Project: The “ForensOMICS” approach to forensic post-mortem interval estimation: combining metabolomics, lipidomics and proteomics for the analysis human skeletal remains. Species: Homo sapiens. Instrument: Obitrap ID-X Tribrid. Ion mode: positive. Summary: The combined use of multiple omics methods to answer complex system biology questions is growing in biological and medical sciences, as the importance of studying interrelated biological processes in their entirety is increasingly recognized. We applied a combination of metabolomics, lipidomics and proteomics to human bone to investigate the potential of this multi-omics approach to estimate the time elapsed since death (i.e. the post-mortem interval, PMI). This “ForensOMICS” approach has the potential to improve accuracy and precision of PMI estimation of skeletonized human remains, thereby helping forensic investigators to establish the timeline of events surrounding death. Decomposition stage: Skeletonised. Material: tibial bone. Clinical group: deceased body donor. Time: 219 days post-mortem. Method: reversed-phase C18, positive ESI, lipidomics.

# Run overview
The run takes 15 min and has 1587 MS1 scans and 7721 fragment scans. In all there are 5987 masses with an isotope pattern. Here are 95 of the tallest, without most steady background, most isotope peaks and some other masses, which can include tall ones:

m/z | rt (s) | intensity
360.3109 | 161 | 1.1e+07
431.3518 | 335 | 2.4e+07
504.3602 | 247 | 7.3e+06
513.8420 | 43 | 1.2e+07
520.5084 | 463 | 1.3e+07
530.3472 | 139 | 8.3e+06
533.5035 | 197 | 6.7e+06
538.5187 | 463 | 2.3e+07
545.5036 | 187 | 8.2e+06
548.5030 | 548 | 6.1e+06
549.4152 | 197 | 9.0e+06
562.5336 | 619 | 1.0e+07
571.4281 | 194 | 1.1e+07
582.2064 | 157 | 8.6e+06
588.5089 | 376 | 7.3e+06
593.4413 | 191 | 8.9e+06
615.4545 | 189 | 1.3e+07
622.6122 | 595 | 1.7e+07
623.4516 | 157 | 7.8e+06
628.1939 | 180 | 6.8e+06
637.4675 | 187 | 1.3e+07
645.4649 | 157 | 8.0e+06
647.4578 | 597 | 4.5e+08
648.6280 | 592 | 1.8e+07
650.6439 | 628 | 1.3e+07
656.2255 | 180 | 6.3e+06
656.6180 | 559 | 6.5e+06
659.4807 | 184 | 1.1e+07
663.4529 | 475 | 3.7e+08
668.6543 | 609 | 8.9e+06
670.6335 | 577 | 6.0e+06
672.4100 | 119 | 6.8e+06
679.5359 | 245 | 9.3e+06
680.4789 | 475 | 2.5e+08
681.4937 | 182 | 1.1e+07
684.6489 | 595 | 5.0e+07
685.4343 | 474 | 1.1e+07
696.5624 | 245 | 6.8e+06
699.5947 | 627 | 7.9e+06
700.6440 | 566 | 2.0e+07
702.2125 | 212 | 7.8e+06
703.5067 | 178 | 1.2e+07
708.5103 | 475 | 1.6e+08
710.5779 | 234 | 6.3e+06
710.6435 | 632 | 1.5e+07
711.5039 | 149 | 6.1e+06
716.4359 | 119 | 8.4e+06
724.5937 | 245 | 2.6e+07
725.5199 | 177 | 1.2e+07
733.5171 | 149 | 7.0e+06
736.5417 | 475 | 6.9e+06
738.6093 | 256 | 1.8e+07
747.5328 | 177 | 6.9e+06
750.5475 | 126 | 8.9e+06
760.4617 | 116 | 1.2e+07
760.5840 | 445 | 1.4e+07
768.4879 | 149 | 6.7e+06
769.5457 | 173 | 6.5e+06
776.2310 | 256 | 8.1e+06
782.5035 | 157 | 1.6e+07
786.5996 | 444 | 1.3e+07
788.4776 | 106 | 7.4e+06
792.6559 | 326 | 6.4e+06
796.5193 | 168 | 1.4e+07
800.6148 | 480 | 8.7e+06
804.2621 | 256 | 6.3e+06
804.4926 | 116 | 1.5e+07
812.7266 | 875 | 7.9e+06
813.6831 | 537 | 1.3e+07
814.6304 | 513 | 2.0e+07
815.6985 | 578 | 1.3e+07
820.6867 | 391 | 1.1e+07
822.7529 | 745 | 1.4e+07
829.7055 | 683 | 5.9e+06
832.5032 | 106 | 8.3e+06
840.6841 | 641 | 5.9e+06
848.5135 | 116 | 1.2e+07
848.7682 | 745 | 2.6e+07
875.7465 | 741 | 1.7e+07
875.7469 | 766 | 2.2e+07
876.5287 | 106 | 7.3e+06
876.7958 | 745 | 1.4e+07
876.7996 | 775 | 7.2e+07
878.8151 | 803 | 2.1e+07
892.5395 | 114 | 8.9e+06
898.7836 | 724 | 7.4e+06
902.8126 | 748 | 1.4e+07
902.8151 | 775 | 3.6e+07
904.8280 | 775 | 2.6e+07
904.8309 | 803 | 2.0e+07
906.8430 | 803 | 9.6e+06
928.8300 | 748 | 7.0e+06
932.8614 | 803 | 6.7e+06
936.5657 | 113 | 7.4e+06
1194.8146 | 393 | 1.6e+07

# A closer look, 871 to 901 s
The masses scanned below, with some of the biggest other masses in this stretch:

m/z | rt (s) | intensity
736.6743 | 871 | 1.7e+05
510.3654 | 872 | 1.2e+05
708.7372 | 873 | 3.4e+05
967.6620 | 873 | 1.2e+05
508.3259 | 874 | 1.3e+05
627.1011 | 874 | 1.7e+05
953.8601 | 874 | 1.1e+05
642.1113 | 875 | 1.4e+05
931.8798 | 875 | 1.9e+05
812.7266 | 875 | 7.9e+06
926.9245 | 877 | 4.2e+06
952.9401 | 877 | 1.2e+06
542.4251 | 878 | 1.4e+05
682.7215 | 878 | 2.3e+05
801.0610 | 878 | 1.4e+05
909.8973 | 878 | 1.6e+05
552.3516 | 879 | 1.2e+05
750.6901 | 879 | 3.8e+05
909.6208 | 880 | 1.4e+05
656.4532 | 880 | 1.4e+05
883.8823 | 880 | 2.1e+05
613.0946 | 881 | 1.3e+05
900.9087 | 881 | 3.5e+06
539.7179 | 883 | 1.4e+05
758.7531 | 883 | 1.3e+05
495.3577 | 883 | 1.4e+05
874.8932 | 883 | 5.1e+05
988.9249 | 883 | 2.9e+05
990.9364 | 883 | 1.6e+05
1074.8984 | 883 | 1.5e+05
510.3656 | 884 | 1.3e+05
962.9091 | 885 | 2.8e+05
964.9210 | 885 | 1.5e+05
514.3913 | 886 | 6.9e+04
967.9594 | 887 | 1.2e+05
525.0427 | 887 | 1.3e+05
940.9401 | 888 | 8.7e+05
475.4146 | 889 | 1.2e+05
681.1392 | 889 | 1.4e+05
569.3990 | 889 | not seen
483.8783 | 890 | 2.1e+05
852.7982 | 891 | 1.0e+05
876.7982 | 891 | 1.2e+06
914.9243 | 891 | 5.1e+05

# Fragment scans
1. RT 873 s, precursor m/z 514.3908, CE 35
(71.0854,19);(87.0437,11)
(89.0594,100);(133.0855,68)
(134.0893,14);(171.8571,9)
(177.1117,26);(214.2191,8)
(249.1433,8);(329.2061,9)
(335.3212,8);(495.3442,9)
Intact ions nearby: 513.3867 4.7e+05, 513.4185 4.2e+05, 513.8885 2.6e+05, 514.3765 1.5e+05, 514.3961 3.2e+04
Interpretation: Low-mass fragments fit 89.0594 C4H9O2+, 87.0437 C4H7O2+, 71.0854 C5H11+. No confident formula. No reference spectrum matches.

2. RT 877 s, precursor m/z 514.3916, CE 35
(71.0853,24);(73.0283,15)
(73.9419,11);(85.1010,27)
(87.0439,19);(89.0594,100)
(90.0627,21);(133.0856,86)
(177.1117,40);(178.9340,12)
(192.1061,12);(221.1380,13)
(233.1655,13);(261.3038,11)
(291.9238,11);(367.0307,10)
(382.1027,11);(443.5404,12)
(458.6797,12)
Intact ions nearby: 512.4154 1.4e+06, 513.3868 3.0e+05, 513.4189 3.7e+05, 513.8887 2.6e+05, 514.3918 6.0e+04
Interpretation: Tentative composition C25H56NO9+. This scan alone may not settle the call. (p = 0.71) The spectrum may be mixed.
Peak assignments: 71.0853: C5H11+; 73.0283: C3H5O2+; 85.1010: C6H13+; 87.0439: C4H7O2+; 89.0594: C4H9O2+; 177.1117: C8H17O4+; 221.1380: C10H21O5+
Candidates for C25H52O9 [M+NH4]+, with the chance of each: CCCCCCCCCOCCOCCOCCOCCOCCOCCOCCOCCO (0.39); other (0.61)

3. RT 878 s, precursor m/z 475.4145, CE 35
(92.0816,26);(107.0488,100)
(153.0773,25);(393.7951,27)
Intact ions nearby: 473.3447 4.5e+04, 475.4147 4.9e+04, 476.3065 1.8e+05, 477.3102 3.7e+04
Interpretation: [M+H]+ of C31H54O3; a weak lead is octadecyl 3-(3-tert-butyl-4-hydroxyphenyl)propanoate, CCCCCCCCCCCCCCCCCCOC(=O)CCc1ccc(O)c(C(C)(C)C)c1 or something close to it. This scan alone may not settle the call. (p = 0.66).
Peak assignments: 107.0488: C7H7O+

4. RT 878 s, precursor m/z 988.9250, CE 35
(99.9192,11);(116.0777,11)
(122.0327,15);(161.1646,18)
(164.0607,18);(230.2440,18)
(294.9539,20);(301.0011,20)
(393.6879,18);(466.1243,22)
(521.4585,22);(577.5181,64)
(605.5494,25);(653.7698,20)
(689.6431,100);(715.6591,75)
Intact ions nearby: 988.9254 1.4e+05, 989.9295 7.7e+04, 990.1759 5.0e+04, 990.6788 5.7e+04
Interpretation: Lipid: TG 60:2 (C63H118O6, [M+NH4]+).
Peak assignments: 164.0607: C13H8+•; 577.5181: C37H69O4+; 605.5494: C39H73O4+; 689.6431: C45H85O4+; 715.6591: C47H87O4+

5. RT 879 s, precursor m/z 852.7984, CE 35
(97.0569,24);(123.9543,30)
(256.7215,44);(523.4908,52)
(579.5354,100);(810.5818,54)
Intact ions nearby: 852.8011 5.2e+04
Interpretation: Tentative composition C53H106NO6+.

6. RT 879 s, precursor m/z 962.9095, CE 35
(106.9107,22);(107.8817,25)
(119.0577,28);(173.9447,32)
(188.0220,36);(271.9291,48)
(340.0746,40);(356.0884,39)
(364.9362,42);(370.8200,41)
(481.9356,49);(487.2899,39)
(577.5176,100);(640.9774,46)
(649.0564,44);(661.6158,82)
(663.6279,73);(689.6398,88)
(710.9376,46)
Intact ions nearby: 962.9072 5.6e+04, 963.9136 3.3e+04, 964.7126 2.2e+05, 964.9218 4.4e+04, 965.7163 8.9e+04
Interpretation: Composition C61H120NO6+; not identified further.

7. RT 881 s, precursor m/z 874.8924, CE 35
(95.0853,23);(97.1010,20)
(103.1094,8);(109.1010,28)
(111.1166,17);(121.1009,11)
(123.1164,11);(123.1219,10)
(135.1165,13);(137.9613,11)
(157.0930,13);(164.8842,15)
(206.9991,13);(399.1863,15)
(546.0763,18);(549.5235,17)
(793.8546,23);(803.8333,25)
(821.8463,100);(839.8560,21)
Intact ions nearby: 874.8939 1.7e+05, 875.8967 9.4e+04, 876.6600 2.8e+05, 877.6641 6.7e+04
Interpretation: Precursor loses H2O + NH3 to 839.8560. Low-mass fragments fit 135.1165 C10H15+, 123.1164 C9H15+, 121.1009 C9H13+, 111.1166 C8H15+, 109.1010 C8H13+, 97.1010 C7H13+, 95.0853 C7H11+. No confident formula. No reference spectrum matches.

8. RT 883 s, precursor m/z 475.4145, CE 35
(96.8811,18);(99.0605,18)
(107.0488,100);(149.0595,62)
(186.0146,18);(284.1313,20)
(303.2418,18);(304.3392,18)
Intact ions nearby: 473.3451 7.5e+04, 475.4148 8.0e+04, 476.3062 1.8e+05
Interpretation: [M+H]+ of C31H54O3; a weak lead is octadecyl 3-(3-tert-butyl-4-hydroxyphenyl)propanoate, CCCCCCCCCCCCCCCCCCOC(=O)CCc1ccc(O)c(C(C)(C)C)c1 or something close to it. This scan alone may not settle the call. (p = 0.66).
Peak assignments: 107.0488: C7H7O+; 149.0595: C9H9O2+

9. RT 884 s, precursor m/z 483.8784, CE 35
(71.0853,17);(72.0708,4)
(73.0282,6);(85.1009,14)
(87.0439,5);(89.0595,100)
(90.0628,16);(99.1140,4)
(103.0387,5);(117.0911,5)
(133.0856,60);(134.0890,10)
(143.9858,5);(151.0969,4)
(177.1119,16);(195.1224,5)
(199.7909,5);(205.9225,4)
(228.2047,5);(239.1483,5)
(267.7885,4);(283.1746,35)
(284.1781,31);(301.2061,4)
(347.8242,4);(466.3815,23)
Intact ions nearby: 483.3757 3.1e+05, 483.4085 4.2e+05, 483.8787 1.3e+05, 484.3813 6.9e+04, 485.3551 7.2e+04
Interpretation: Low-mass fragments fit 89.0595 C4H9O2+, 85.1009 C6H13+, 73.0282 C3H5O2+, 71.0853 C5H11+. No confident formula. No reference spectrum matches. The spectrum may be mixed.

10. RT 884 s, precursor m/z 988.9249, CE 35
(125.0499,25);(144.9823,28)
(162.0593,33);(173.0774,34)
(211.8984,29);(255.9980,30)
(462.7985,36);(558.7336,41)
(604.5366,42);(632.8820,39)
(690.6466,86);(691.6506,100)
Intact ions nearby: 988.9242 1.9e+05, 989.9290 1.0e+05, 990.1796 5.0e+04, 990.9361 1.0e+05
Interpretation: Composition C63H122NO6+; not identified further.

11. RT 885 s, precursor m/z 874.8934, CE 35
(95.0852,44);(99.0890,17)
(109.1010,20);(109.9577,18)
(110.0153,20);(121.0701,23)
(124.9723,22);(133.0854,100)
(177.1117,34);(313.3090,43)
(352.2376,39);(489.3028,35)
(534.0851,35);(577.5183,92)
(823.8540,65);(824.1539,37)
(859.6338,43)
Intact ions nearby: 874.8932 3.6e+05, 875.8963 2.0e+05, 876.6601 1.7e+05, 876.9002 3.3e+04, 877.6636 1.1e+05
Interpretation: Low-mass fragments fit 109.1010 C8H13+, 95.0852 C7H11+. No confident formula. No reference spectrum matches.

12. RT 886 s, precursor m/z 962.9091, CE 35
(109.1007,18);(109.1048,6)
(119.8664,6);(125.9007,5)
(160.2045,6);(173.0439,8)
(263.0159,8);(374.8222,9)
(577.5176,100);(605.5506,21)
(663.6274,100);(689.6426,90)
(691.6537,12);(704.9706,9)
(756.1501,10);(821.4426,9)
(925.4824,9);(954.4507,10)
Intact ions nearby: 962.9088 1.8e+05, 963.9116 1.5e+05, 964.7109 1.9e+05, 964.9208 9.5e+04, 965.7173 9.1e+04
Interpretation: Level 3: TG 58:1 | C61H116O6 | [M+NH4]+.
Peak assignments: 109.1007: C8H13+; 173.0439: C7H9O5+; 577.5176: C37H69O4+; 605.5506: C39H73O4+; 663.6274: C43H83O4+; 689.6426: C45H85O4+

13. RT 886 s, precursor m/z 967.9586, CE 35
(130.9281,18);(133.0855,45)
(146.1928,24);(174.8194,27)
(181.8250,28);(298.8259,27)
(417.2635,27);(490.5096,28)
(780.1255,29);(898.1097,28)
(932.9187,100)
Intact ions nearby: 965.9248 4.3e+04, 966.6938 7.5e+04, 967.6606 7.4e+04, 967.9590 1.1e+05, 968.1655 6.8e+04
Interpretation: Precursor loses H2O + NH3 to 932.9187. No confident formula. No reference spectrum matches. The spectrum may be mixed.

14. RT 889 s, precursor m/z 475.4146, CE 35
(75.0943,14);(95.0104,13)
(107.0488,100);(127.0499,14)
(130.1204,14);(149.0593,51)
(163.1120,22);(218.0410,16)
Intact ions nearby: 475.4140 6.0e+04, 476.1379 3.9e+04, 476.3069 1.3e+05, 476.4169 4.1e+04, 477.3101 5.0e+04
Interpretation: Composition C31H55O3+; not identified further. (p = 1.00). Likely class: Fatty Acyls.
Peak assignments: 107.0488: C7H7O+; 149.0593: C9H9O2+; 163.1120: C11H15O+

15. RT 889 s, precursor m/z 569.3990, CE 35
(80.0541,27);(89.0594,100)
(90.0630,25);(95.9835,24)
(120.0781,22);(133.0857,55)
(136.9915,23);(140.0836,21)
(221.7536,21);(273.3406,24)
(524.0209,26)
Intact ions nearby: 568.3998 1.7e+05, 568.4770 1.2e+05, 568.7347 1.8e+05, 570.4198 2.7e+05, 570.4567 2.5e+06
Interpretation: Low-mass fragments fit 89.0594 C4H9O2+. No confident formula. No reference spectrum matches.

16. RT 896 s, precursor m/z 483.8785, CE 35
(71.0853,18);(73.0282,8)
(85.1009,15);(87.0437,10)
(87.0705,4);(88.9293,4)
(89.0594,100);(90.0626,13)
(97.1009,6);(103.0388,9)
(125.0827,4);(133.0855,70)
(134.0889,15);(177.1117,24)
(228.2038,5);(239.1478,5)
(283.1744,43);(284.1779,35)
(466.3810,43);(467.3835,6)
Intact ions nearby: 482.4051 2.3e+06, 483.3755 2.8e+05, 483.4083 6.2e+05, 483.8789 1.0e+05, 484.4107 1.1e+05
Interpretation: Low-mass fragments fit 103.0388 C4H7O3+, 97.1009 C7H13+, 89.0594 C4H9O2+, 87.0437 C4H7O2+, 85.1009 C6H13+, 73.0282 C3H5O2+, 71.0853 C5H11+. No confident formula. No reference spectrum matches. The spectrum may be mixed.

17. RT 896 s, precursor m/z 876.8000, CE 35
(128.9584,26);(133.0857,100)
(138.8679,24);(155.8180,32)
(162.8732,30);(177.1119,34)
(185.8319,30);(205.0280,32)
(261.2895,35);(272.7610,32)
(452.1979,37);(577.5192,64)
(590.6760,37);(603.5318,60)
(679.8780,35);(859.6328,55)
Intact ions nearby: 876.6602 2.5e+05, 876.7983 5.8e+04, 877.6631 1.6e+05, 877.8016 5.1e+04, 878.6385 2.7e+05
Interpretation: Tentative composition C55H106NO6+. The spectrum may be mixed.

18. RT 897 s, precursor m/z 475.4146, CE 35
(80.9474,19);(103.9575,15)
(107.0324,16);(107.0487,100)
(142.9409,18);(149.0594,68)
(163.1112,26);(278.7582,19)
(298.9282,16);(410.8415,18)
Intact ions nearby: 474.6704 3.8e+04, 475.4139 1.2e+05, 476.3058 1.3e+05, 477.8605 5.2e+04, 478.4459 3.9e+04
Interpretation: [M+H]+ of C31H54O3; a weak lead is octadecyl 3-(3-tert-butyl-4-hydroxyphenyl)propanoate, CCCCCCCCCCCCCCCCCCOC(=O)CCc1ccc(O)c(C(C)(C)C)c1 or something close to it. This scan alone may not settle the call. (p = 0.66).
Peak assignments: 107.0487: C7H7O+; 149.0594: C9H9O2+; 163.1112: C11H15O+

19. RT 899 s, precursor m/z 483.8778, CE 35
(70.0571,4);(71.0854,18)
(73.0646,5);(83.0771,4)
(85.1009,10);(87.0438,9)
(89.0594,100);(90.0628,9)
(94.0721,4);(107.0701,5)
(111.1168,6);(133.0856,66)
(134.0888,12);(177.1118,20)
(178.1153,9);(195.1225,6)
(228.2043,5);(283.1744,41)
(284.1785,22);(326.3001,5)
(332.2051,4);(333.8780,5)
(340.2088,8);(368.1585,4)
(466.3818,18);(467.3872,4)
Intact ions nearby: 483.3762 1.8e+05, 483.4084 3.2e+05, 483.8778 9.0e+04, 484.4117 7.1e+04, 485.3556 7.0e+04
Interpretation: Low-mass fragments fit 111.1168 C8H15+, 107.0701 C4H11O3+, 89.0594 C4H9O2+, 87.0438 C4H7O2+, 85.1009 C6H13+, 71.0854 C5H11+. No confident formula. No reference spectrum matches. The spectrum may be mixed.

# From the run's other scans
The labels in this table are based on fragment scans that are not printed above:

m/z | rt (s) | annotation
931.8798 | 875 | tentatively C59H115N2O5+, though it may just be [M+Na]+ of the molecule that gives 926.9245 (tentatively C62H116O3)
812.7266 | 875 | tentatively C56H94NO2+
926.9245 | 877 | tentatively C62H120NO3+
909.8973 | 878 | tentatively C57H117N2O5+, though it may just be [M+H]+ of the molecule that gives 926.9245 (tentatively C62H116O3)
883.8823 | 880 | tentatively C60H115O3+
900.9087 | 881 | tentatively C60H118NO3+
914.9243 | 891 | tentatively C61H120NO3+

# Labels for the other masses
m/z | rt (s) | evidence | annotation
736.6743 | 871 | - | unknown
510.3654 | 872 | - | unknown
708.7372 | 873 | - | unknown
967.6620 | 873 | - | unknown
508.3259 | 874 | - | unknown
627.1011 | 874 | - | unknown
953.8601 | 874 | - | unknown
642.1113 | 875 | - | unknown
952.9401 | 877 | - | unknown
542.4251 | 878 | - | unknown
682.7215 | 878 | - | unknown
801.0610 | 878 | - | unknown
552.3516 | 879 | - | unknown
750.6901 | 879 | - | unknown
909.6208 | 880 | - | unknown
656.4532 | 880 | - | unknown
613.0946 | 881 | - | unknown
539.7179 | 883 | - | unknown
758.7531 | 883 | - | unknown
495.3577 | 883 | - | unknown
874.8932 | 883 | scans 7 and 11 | unknown
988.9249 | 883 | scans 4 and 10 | TG 60:2, C63H118O6 [M+NH4]+
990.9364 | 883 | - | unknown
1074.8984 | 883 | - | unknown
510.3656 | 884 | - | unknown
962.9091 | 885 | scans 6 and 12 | TG 58:1, C61H116O6 [M+NH4]+
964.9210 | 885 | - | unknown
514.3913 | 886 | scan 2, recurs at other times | tentatively C25H56NO9+ (the spectrum may be mixed) (perhaps background, or a peak's tail)
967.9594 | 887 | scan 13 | unknown
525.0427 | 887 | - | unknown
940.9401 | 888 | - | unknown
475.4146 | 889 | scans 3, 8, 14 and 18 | tentatively octadecyl 3-(3-tert-butyl-4-hydroxyphenyl)propanoate or an isomer, C31H54O3 [M+H]+, usually a lab contaminant
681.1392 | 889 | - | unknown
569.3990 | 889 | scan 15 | unknown
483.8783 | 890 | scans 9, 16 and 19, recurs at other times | unknown (perhaps background, or a peak's tail)
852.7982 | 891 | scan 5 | tentatively C53H106NO6+
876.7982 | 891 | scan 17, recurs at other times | tentatively C55H106NO6+ (the spectrum may be mixed) (perhaps background, or a peak's tail)